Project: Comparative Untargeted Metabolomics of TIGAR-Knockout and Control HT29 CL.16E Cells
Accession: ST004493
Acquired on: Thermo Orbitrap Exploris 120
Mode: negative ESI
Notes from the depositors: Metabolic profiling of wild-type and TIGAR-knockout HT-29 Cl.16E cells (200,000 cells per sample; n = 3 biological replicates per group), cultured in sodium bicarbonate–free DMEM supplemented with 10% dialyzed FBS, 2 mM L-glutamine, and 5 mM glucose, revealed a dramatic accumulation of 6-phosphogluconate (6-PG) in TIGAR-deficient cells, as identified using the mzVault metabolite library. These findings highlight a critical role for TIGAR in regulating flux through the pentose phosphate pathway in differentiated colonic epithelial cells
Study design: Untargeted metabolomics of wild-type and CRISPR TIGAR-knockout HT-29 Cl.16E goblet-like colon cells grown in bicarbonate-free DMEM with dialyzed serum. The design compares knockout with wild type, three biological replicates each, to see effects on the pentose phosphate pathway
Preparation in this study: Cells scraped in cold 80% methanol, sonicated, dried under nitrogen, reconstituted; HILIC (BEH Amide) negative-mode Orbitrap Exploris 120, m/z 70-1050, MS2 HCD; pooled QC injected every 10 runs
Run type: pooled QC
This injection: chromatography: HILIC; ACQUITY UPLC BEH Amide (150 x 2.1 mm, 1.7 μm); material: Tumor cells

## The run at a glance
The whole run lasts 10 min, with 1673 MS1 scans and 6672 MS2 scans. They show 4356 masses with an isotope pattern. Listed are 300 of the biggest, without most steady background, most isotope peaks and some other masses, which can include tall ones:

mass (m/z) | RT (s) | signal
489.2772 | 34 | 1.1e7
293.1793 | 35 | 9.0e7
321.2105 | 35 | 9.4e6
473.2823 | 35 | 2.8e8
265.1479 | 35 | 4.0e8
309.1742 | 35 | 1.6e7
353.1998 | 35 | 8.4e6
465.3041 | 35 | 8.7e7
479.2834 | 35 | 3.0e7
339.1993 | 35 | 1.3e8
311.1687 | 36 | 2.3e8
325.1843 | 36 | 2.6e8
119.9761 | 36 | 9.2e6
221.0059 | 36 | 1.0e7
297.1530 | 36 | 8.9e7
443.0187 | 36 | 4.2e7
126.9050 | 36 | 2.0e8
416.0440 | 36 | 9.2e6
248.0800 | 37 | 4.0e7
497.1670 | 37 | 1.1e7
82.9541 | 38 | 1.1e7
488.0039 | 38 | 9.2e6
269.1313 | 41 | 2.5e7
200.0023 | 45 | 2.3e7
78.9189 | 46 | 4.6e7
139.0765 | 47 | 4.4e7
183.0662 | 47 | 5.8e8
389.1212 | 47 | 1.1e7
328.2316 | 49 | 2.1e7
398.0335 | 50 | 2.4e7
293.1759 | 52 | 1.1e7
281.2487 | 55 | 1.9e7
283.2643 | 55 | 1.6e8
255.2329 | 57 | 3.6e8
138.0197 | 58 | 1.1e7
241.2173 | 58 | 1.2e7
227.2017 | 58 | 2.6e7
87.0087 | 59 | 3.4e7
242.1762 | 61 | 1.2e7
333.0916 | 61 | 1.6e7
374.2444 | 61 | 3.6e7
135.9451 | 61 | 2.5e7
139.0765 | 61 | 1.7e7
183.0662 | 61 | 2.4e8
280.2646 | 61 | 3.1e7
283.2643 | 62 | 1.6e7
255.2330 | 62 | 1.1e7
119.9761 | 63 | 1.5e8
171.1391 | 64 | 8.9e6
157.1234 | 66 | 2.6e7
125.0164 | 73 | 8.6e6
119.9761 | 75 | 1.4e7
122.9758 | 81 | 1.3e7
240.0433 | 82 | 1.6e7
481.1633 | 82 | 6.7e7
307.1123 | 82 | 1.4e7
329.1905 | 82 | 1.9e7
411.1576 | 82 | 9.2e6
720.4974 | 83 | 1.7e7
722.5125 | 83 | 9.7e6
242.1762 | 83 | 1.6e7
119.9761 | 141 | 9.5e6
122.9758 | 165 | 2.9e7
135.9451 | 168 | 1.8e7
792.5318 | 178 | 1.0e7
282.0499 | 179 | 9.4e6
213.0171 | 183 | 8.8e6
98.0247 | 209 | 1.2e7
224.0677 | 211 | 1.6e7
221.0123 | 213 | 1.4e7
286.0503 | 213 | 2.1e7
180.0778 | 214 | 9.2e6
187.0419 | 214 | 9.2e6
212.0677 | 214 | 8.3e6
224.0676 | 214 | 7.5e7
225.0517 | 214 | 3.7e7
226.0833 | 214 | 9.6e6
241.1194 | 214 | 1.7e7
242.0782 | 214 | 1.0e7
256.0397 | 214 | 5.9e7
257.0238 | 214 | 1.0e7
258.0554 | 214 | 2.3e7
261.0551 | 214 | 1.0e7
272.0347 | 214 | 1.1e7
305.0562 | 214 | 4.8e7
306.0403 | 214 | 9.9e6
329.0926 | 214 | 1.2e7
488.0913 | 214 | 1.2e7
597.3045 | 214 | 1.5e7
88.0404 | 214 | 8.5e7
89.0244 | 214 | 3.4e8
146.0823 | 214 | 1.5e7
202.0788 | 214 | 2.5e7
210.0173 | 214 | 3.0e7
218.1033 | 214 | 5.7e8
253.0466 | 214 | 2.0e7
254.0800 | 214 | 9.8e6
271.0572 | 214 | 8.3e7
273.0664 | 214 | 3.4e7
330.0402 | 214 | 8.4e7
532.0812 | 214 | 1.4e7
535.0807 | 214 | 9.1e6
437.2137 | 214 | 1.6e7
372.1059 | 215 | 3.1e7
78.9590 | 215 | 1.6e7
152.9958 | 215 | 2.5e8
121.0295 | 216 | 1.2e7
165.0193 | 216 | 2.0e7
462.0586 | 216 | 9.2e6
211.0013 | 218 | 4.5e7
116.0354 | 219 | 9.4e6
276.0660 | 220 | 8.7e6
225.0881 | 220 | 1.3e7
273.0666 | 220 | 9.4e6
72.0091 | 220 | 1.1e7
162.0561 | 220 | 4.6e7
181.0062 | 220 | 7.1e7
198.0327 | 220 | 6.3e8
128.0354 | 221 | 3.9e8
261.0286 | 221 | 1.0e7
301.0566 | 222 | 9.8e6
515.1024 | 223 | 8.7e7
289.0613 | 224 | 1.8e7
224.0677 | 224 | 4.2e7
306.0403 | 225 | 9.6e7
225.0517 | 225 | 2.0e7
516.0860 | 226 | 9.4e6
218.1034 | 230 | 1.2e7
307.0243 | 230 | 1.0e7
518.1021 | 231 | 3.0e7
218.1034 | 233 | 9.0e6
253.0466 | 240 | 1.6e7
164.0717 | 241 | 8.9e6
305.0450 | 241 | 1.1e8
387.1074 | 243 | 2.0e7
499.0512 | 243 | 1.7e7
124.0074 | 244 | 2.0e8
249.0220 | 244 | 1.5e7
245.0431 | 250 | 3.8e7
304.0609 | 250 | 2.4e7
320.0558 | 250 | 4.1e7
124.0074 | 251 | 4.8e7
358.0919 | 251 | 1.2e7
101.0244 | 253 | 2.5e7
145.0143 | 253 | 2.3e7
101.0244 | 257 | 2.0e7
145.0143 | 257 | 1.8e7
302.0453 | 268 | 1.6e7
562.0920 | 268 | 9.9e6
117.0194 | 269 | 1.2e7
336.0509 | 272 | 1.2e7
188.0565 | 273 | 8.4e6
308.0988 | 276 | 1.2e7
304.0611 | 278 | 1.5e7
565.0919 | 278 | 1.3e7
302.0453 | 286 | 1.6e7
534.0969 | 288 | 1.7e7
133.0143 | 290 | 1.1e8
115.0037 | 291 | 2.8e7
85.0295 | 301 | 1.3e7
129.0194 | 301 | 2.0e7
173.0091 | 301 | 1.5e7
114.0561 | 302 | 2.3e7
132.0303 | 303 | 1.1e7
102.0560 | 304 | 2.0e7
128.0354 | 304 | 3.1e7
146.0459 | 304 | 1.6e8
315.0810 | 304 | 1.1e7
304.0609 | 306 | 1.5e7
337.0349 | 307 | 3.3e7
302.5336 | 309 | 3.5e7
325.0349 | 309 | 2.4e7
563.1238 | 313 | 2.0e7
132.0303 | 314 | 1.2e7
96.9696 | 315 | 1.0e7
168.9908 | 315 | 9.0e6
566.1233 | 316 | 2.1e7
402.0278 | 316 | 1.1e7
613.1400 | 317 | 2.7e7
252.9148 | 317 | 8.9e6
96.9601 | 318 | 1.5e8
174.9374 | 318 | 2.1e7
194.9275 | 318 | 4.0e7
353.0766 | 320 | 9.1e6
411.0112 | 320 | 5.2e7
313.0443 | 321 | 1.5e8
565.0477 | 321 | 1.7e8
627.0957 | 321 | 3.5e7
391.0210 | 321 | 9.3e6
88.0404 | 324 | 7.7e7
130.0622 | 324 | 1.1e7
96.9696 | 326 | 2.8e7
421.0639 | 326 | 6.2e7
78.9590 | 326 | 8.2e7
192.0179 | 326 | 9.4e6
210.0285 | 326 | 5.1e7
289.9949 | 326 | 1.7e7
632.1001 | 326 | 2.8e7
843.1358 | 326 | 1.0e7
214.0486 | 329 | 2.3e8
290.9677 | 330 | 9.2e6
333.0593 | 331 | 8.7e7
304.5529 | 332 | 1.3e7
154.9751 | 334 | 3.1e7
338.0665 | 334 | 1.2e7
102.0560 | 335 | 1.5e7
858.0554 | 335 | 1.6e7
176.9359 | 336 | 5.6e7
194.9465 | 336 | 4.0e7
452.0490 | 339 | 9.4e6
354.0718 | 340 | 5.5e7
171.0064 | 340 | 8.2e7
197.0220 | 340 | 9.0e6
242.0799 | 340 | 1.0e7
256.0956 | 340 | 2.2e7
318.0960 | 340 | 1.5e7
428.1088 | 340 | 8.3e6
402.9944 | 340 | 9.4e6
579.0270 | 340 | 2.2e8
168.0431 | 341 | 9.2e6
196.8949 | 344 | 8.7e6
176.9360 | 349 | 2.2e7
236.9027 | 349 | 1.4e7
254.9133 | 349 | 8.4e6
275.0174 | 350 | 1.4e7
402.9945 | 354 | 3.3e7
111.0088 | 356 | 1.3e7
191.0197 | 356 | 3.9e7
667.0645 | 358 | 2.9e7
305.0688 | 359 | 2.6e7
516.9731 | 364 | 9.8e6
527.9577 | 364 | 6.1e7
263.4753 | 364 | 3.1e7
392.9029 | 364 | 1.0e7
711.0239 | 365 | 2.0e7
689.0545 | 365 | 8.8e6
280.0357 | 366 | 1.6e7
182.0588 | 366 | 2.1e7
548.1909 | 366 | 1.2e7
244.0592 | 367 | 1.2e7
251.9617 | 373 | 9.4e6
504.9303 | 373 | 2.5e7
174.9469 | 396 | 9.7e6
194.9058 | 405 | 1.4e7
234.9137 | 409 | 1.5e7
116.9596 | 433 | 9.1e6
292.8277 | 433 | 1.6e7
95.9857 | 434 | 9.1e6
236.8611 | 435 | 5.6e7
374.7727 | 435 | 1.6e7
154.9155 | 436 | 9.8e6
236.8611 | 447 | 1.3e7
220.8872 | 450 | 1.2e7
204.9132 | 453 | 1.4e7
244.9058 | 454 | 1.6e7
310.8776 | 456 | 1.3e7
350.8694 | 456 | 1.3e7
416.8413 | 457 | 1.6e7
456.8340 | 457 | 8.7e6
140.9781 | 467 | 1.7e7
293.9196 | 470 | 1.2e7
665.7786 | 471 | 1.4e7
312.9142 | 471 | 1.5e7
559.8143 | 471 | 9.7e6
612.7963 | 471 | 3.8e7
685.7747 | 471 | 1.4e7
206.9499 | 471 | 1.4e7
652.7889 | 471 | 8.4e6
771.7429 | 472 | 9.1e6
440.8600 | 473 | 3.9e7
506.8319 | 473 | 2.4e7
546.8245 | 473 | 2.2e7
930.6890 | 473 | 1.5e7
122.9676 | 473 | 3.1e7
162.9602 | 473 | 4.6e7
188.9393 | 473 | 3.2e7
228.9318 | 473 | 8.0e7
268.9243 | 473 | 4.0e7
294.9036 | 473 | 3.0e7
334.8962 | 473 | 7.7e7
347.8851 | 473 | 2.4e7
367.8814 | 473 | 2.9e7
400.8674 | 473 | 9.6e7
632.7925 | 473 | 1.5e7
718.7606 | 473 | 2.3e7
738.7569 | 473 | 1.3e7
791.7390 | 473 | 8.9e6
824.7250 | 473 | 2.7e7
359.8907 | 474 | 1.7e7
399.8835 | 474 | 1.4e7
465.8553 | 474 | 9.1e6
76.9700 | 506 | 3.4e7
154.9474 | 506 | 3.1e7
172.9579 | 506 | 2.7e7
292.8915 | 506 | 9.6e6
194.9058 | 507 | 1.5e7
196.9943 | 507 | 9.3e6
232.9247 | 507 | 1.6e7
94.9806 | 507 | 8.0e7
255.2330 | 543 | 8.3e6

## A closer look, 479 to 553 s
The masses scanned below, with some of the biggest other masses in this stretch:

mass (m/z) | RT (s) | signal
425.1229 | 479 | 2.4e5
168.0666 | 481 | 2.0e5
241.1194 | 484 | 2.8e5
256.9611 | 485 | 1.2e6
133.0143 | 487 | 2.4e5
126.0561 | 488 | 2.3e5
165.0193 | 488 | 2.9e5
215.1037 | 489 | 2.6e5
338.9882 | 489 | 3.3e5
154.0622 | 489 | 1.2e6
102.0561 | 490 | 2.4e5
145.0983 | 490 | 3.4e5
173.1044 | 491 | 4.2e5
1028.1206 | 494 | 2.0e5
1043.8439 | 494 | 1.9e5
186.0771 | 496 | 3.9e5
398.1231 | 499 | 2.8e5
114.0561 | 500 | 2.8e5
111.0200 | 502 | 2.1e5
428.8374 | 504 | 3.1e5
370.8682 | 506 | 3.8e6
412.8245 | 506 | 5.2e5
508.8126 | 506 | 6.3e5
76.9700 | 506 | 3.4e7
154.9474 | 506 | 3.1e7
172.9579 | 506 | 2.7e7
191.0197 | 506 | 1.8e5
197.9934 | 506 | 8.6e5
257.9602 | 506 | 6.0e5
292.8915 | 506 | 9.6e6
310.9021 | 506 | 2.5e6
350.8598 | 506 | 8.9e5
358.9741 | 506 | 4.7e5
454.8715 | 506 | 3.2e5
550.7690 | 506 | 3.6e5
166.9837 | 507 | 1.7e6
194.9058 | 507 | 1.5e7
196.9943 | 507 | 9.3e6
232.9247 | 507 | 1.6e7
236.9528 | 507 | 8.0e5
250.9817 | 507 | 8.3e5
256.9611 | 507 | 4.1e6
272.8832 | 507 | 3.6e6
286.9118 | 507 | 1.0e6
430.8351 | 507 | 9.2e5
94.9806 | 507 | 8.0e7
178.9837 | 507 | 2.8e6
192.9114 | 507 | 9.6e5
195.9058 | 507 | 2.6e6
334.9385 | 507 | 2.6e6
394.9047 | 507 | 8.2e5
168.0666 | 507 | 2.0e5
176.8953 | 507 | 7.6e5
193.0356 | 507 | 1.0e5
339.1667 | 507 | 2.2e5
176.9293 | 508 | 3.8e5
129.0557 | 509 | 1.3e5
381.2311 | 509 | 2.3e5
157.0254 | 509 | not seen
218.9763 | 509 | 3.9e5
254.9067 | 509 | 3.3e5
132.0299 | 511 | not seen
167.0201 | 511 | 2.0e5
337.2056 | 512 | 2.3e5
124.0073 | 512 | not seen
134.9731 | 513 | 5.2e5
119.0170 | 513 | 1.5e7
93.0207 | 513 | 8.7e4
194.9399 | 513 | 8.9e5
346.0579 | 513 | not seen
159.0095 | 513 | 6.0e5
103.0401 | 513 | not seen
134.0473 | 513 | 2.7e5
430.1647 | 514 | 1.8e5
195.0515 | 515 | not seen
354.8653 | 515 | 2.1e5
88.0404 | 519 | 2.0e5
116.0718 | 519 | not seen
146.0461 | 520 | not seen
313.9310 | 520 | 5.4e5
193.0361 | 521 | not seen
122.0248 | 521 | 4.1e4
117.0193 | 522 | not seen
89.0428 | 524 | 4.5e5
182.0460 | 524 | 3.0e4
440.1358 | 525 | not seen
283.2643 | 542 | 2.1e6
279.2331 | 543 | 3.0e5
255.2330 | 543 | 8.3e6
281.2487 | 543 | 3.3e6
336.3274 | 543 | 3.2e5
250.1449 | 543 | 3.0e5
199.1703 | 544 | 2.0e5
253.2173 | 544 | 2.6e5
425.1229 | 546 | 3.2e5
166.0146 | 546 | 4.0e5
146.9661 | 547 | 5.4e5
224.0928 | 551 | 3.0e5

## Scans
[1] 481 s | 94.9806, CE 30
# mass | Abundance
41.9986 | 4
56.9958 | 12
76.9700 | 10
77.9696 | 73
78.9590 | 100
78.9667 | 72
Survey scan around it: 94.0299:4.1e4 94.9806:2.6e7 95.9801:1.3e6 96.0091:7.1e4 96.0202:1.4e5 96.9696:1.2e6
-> Reads as inorganic or metal-containing ion. (p = 0.80)

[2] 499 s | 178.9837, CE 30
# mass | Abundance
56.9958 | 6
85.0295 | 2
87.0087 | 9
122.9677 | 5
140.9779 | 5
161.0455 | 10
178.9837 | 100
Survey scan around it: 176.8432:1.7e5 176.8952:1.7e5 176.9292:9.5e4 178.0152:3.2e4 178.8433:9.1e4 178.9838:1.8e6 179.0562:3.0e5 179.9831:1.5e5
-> No annotation.

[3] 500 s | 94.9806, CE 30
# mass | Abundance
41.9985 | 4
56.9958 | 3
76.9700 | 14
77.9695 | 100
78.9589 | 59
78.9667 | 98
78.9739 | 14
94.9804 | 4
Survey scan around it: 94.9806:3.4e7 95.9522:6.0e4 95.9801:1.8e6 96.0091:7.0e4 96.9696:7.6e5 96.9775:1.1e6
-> Reads as inorganic or metal-containing ion. (p = 0.80)

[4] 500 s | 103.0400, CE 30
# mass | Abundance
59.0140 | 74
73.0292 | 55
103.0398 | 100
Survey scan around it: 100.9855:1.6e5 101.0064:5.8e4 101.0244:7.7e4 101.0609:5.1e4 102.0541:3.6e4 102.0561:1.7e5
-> Ion formula C4H7O3-; adduct and structure open. (p = 1.00).
Peak formulas, by exact mass:
  59.0140: C2H3O2- (loss of C2H4O)
  73.0292: C3H5O2- (loss of CH2O)
  103.0398: C4H7O3- precursor

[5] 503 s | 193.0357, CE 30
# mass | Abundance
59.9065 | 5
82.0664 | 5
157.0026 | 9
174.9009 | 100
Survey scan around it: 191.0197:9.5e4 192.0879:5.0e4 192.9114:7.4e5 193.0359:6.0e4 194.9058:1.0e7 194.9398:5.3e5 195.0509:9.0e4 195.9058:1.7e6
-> Reads as inorganic or metal-containing ion. (p = 0.65) The spectrum may be mixed.

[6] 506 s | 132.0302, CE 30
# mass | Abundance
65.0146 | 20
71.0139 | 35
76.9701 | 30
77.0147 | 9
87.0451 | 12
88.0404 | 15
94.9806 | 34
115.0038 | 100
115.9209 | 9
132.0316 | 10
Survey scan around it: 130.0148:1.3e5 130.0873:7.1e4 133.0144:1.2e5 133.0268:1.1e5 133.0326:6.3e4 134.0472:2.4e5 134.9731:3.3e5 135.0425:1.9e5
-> Ion formula C4H6NO4-; adduct and structure open. (p = 1.00).
Peak formulas, by exact mass:
  71.0139: C3H3O2- (loss of CH3NO2)
  88.0404: C3H6NO2- (loss of CO2)
  115.0038: C4H3O4- (loss of NH3)
  132.0316: C4H6NO4- precursor

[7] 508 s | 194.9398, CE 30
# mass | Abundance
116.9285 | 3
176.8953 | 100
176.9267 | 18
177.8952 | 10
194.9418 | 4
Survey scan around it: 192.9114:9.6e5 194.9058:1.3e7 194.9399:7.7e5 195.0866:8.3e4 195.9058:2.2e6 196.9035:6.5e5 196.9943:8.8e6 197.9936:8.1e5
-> Reads as inorganic or metal-containing ion. (p = 0.80) The spectrum may be mixed.

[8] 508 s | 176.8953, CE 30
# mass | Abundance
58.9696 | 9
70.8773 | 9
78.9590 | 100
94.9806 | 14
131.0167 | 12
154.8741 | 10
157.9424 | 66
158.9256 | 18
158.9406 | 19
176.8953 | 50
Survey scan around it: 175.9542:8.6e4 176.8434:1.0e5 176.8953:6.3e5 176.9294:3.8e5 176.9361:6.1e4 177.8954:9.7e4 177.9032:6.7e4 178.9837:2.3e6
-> Reads as inorganic or metal-containing ion. (p = 0.80)

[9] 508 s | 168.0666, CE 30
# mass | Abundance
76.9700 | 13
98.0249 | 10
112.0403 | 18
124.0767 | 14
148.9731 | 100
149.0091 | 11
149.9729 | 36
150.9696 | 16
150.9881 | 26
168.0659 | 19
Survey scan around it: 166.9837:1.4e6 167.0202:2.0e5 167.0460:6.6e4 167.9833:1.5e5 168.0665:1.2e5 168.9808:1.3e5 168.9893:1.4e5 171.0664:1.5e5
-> Tentative composition C8H10NO3-. The call may need more than this one scan. The spectrum may be mixed.

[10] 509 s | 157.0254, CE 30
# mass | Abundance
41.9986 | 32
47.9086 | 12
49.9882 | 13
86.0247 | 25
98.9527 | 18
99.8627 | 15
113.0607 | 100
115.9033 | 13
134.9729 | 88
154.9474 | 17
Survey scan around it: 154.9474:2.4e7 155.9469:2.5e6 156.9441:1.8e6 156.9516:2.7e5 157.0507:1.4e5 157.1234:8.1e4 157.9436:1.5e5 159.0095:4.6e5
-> Ion formula C5H5N2O4-; adduct and structure open. This ion alone may not settle the call.

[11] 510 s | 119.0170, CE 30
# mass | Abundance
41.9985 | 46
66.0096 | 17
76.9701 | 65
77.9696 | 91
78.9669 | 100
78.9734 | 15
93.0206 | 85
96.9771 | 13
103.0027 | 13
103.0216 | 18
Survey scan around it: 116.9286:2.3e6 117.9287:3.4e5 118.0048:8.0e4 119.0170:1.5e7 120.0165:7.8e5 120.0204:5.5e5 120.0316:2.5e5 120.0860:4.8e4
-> Mass differences fit C3H6 to 76.9701.

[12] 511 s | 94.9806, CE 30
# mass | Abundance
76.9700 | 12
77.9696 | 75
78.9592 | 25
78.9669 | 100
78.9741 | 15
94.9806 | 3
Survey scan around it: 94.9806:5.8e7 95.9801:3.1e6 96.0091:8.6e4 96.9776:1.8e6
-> Reads as inorganic or metal-containing ion. (p = 0.80)

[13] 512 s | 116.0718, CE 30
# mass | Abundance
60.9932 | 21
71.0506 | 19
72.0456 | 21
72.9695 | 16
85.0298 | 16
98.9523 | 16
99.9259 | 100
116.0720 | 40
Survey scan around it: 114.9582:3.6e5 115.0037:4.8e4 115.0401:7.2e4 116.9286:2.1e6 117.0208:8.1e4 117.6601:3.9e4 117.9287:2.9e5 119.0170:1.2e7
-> Likely formula C5H11NO2 ([M-H]-, ion C5H10NO2-).

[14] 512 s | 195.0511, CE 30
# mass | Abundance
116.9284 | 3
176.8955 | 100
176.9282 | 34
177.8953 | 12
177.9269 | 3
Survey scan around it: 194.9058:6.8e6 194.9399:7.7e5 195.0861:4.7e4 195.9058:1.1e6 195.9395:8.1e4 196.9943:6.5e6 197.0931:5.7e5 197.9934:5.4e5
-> Tentative composition C6H11O7-.

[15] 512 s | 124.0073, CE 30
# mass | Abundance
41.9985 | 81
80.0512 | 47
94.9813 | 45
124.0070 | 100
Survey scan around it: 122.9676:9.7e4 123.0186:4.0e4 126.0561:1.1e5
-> Likely formula C2H7NO3S ([M-H]-, ion C2H6NO3S-). (p = 0.83).
Peak formulas, by exact mass:
  41.9985: CNO-
  94.9813: CH3O3S- (loss of CH3N)
  124.0070: C2H6NO3S- precursor

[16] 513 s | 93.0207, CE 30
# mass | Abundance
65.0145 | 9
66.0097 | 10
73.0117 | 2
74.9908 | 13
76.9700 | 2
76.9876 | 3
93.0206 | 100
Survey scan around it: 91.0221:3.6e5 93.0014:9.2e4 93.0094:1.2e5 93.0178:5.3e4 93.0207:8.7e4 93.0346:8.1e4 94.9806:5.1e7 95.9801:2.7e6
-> Likely formula C3H2N4 ([M-H]-, ion C3HN4-). The spectrum may be mixed.

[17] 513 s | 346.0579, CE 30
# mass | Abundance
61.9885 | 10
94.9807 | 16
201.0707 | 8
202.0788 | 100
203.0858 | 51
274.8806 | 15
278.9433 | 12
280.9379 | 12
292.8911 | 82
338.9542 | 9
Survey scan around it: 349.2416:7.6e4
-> Reads as inorganic or metal-containing ion. (p = 0.65)

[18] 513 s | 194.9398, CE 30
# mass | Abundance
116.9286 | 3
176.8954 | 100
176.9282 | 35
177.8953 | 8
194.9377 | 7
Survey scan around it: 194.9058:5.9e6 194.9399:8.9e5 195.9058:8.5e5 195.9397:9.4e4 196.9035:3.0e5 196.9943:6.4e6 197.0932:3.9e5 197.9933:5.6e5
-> Reads as inorganic or metal-containing ion. (p = 0.80) The spectrum may be mixed.

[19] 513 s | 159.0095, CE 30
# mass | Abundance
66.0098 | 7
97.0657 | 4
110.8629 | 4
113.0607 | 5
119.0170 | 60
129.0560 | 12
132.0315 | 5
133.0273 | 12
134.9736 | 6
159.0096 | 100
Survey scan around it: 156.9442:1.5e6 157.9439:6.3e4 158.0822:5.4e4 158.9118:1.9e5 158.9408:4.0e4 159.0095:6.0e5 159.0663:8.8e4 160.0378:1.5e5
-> Not annotated.

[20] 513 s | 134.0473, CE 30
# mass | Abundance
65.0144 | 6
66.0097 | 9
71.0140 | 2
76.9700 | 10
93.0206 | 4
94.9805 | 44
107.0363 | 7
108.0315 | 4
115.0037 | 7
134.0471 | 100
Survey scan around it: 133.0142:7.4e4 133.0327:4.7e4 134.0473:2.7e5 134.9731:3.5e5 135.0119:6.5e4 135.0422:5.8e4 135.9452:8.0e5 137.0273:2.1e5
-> Ion formula C5H4N5-; adduct and structure open.

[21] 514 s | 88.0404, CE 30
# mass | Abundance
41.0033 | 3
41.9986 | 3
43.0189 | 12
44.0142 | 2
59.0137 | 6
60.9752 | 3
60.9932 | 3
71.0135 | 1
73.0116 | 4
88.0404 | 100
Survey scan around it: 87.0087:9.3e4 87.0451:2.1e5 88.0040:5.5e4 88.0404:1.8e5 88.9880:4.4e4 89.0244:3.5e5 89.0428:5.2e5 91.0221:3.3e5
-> Mass differences fit NH3 to 71.0135, CH3NO to 43.0189, C2H6O to 41.9986. Small ions: 71.0135 C3H3O2-, 59.0137 C2H3O2-, 43.0189 C2H3O-, 41.0033 C2HO-.

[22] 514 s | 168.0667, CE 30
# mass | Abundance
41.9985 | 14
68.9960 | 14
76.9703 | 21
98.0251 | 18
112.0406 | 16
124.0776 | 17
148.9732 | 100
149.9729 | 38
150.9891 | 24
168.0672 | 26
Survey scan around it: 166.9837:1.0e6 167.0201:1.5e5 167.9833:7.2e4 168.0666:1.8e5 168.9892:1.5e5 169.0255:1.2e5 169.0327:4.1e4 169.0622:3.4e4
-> Tentative composition C8H10NO3-. A better scan would help confirm this.

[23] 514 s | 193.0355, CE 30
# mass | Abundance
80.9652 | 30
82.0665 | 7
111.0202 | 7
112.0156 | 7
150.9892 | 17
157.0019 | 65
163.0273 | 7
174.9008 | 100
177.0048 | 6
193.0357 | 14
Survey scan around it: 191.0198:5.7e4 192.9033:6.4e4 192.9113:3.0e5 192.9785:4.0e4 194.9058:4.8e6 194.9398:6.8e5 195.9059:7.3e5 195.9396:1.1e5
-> Tentative composition C6H9O7-. This ion alone may not settle the call.

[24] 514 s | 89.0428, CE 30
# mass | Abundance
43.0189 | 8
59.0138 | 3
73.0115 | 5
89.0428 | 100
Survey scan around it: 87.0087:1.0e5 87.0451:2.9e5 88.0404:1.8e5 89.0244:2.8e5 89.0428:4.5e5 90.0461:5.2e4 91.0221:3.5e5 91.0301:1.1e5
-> Tentative composition C4H9S-.

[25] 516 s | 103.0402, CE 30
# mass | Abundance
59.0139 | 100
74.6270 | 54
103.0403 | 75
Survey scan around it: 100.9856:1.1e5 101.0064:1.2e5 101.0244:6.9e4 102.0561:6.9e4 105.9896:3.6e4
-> Ion formula C4H7O3-; adduct and structure open. A better scan would help confirm this. (p = 0.98).
Peak formulas, by exact mass:
  59.0139: C2H3O2- (loss of C2H4O)
  103.0403: C4H7O3- precursor

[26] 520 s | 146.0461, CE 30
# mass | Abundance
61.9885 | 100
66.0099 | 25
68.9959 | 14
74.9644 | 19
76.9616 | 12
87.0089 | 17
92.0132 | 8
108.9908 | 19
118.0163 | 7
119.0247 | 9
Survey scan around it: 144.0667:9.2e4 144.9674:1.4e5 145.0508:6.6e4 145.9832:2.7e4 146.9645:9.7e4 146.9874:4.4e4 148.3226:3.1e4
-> Ion formula C5H8NO4-; adduct and structure open. A better scan would help confirm this. (p = 0.93).
Peak formulas, by exact mass:
  87.0089: C3H3O3- (loss of C2H5NO)

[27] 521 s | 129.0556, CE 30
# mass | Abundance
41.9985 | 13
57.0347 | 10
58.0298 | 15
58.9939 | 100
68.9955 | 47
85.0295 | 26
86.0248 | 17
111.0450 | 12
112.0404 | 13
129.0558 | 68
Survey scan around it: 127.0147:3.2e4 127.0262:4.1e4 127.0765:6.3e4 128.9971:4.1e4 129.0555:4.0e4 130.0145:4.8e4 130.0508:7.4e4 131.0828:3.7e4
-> Ion formula C6H9O3-; adduct and structure open. The spectrum may be mixed.

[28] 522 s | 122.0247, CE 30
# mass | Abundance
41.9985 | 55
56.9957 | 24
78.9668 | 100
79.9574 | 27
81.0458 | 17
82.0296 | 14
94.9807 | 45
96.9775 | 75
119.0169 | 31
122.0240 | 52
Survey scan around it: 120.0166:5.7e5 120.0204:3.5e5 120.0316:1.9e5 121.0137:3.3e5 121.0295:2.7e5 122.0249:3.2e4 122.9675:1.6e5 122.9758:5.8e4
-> Likely formula C6H5NO2 ([M-H]-, ion C6H4NO2-).

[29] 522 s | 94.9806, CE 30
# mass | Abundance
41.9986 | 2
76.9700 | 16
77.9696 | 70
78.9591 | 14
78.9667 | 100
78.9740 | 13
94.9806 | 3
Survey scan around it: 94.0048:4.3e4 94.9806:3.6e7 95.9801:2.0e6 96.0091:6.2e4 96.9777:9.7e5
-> Reads as inorganic or metal-containing ion. (p = 0.80)

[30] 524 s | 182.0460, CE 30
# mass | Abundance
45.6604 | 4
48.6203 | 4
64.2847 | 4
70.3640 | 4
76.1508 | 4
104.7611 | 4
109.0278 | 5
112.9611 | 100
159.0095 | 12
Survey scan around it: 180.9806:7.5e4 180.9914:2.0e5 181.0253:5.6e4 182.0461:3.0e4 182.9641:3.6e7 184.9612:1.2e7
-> Tentative composition C8H8NO4-. This ion alone may not settle the call. Much of the strong signal is not assigned to this ion.

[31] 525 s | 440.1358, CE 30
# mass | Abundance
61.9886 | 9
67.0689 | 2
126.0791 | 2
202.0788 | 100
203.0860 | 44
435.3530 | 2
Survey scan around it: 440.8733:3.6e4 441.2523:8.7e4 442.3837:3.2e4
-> Tentative formulas, best first: C23H22NO8-, score 0.47.

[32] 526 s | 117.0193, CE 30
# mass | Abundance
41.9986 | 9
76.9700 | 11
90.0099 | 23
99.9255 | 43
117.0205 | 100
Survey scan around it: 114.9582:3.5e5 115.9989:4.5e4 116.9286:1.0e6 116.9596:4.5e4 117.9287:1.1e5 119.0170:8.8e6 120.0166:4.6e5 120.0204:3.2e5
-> Tentative composition C4H5O4-.

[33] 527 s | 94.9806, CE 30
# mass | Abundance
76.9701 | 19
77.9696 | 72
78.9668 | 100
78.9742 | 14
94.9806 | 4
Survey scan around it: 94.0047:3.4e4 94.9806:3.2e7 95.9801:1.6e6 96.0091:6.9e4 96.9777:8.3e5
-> Reads as inorganic or metal-containing ion. (p = 0.80)

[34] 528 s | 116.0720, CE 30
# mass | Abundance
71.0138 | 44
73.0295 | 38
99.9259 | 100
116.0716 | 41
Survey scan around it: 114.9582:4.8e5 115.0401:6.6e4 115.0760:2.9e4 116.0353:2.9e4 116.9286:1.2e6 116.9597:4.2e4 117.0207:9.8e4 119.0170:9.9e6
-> Likely formula C5H11NO2 ([M-H]-, ion C5H10NO2-).

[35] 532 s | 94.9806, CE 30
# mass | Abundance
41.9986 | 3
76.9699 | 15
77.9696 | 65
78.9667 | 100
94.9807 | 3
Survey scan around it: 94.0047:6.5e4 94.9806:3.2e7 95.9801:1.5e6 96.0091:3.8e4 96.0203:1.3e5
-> Reads as inorganic or metal-containing ion. (p = 0.80)

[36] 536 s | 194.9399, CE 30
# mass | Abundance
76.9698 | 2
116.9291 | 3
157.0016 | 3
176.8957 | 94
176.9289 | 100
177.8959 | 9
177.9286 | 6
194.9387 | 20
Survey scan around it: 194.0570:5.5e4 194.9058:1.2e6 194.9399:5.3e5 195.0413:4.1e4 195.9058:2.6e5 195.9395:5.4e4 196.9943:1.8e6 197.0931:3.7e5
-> Reads as inorganic or metal-containing ion. (p = 0.80) The spectrum may be mixed.

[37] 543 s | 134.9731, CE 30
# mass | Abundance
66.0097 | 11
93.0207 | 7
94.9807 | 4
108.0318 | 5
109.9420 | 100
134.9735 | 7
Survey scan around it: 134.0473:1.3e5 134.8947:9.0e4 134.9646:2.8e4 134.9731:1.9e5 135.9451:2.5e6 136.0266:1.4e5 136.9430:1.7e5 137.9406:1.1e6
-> Reads as inorganic or metal-containing ion. (p = 0.80)

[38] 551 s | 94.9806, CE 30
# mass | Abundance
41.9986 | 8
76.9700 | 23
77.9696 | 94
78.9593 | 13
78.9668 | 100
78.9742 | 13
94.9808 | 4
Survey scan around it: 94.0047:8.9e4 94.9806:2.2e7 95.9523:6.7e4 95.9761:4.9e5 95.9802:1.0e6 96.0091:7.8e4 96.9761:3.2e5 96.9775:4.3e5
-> Reads as inorganic or metal-containing ion. (p = 0.80)

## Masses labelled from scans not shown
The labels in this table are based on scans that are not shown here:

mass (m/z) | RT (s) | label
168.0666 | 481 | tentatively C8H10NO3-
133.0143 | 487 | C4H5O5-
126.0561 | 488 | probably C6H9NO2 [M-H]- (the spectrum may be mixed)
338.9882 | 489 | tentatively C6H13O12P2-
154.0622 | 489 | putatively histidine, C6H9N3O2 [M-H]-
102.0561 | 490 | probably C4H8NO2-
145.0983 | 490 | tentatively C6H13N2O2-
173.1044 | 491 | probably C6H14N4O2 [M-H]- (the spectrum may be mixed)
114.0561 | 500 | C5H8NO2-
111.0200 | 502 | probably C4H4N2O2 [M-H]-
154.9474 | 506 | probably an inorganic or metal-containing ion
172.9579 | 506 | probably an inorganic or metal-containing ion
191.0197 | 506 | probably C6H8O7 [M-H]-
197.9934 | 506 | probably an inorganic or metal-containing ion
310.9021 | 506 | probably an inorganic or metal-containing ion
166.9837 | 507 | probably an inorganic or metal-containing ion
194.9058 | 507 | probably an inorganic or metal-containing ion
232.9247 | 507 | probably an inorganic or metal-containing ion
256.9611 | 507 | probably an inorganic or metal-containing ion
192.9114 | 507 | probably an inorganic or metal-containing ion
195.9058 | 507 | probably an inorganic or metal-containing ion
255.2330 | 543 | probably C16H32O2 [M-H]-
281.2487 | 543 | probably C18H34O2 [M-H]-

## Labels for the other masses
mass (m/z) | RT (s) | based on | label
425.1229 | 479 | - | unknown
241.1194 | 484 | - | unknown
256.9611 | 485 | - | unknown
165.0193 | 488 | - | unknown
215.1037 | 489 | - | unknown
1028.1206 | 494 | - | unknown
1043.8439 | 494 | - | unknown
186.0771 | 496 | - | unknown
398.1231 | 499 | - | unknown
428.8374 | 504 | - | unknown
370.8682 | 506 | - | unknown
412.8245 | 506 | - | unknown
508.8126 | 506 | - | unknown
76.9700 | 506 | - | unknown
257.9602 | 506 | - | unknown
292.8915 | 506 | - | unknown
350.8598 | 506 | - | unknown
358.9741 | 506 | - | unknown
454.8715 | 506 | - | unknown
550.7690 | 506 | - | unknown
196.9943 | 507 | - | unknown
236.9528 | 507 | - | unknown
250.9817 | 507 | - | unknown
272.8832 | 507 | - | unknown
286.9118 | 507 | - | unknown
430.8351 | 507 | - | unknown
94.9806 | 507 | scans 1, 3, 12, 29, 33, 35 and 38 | probably an inorganic or metal-containing ion
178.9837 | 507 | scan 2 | unknown
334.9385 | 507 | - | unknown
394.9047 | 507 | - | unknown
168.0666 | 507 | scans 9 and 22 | tentatively C8H10NO3- (the spectrum may be mixed)
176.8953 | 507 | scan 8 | probably an inorganic or metal-containing ion
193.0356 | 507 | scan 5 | probably an inorganic or metal-containing ion
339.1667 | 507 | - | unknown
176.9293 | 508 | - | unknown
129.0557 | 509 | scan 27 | probably C6H9O3- (the spectrum may be mixed)
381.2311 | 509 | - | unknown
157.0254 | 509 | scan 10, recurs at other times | probably C5H5N2O4- (not in the survey scan, so doubtful) (perhaps background, or a peak's tail)
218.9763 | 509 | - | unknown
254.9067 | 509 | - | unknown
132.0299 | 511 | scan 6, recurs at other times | C4H6NO4- (not in the survey scan, so doubtful) (perhaps background, or a peak's tail)
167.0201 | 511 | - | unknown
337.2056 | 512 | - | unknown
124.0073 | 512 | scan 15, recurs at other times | probably C2H7NO3S [M-H]- (not in the survey scan, so doubtful) (perhaps background, or a peak's tail)
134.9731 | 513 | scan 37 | probably an inorganic or metal-containing ion
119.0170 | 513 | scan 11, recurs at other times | unknown (perhaps background, or a peak's tail)
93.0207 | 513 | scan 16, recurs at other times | probably C3H2N4 [M-H]- (the spectrum may be mixed) (perhaps background, or a peak's tail)
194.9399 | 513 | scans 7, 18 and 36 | probably an inorganic or metal-containing ion
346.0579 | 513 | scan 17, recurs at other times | probably an inorganic or metal-containing ion (not in the survey scan, so doubtful) (perhaps background, or a peak's tail)
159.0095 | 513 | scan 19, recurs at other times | unknown (perhaps background, or a peak's tail)
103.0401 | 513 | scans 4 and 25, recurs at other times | C4H7O3- (not in the survey scan, so doubtful) (perhaps background, or a peak's tail)
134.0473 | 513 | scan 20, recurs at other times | probably C5H4N5- (perhaps background, or a peak's tail)
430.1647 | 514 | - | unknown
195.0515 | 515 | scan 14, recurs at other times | tentatively C6H11O7- (not in the survey scan, so doubtful) (perhaps background, or a peak's tail)
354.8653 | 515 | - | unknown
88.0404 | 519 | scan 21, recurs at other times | unknown (perhaps background, or a peak's tail)
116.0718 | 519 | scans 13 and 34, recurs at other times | probably C5H11NO2 [M-H]- (not in the survey scan, so doubtful) (perhaps background, or a peak's tail)
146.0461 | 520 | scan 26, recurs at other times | probably C5H8NO4- (not in the survey scan, so doubtful) (perhaps background, or a peak's tail)
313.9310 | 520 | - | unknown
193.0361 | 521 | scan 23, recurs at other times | tentatively C6H9O7- (not in the survey scan, so doubtful) (perhaps background, or a peak's tail)
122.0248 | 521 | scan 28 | probably C6H5NO2 [M-H]-
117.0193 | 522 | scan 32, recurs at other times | tentatively C4H5O4- (not in the survey scan, so doubtful) (perhaps background, or a peak's tail)
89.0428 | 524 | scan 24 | tentatively C4H9S-
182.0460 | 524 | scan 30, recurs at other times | tentatively C8H8NO4- (the spectrum may be mixed) (perhaps background, or a peak's tail)
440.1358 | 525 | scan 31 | unknown
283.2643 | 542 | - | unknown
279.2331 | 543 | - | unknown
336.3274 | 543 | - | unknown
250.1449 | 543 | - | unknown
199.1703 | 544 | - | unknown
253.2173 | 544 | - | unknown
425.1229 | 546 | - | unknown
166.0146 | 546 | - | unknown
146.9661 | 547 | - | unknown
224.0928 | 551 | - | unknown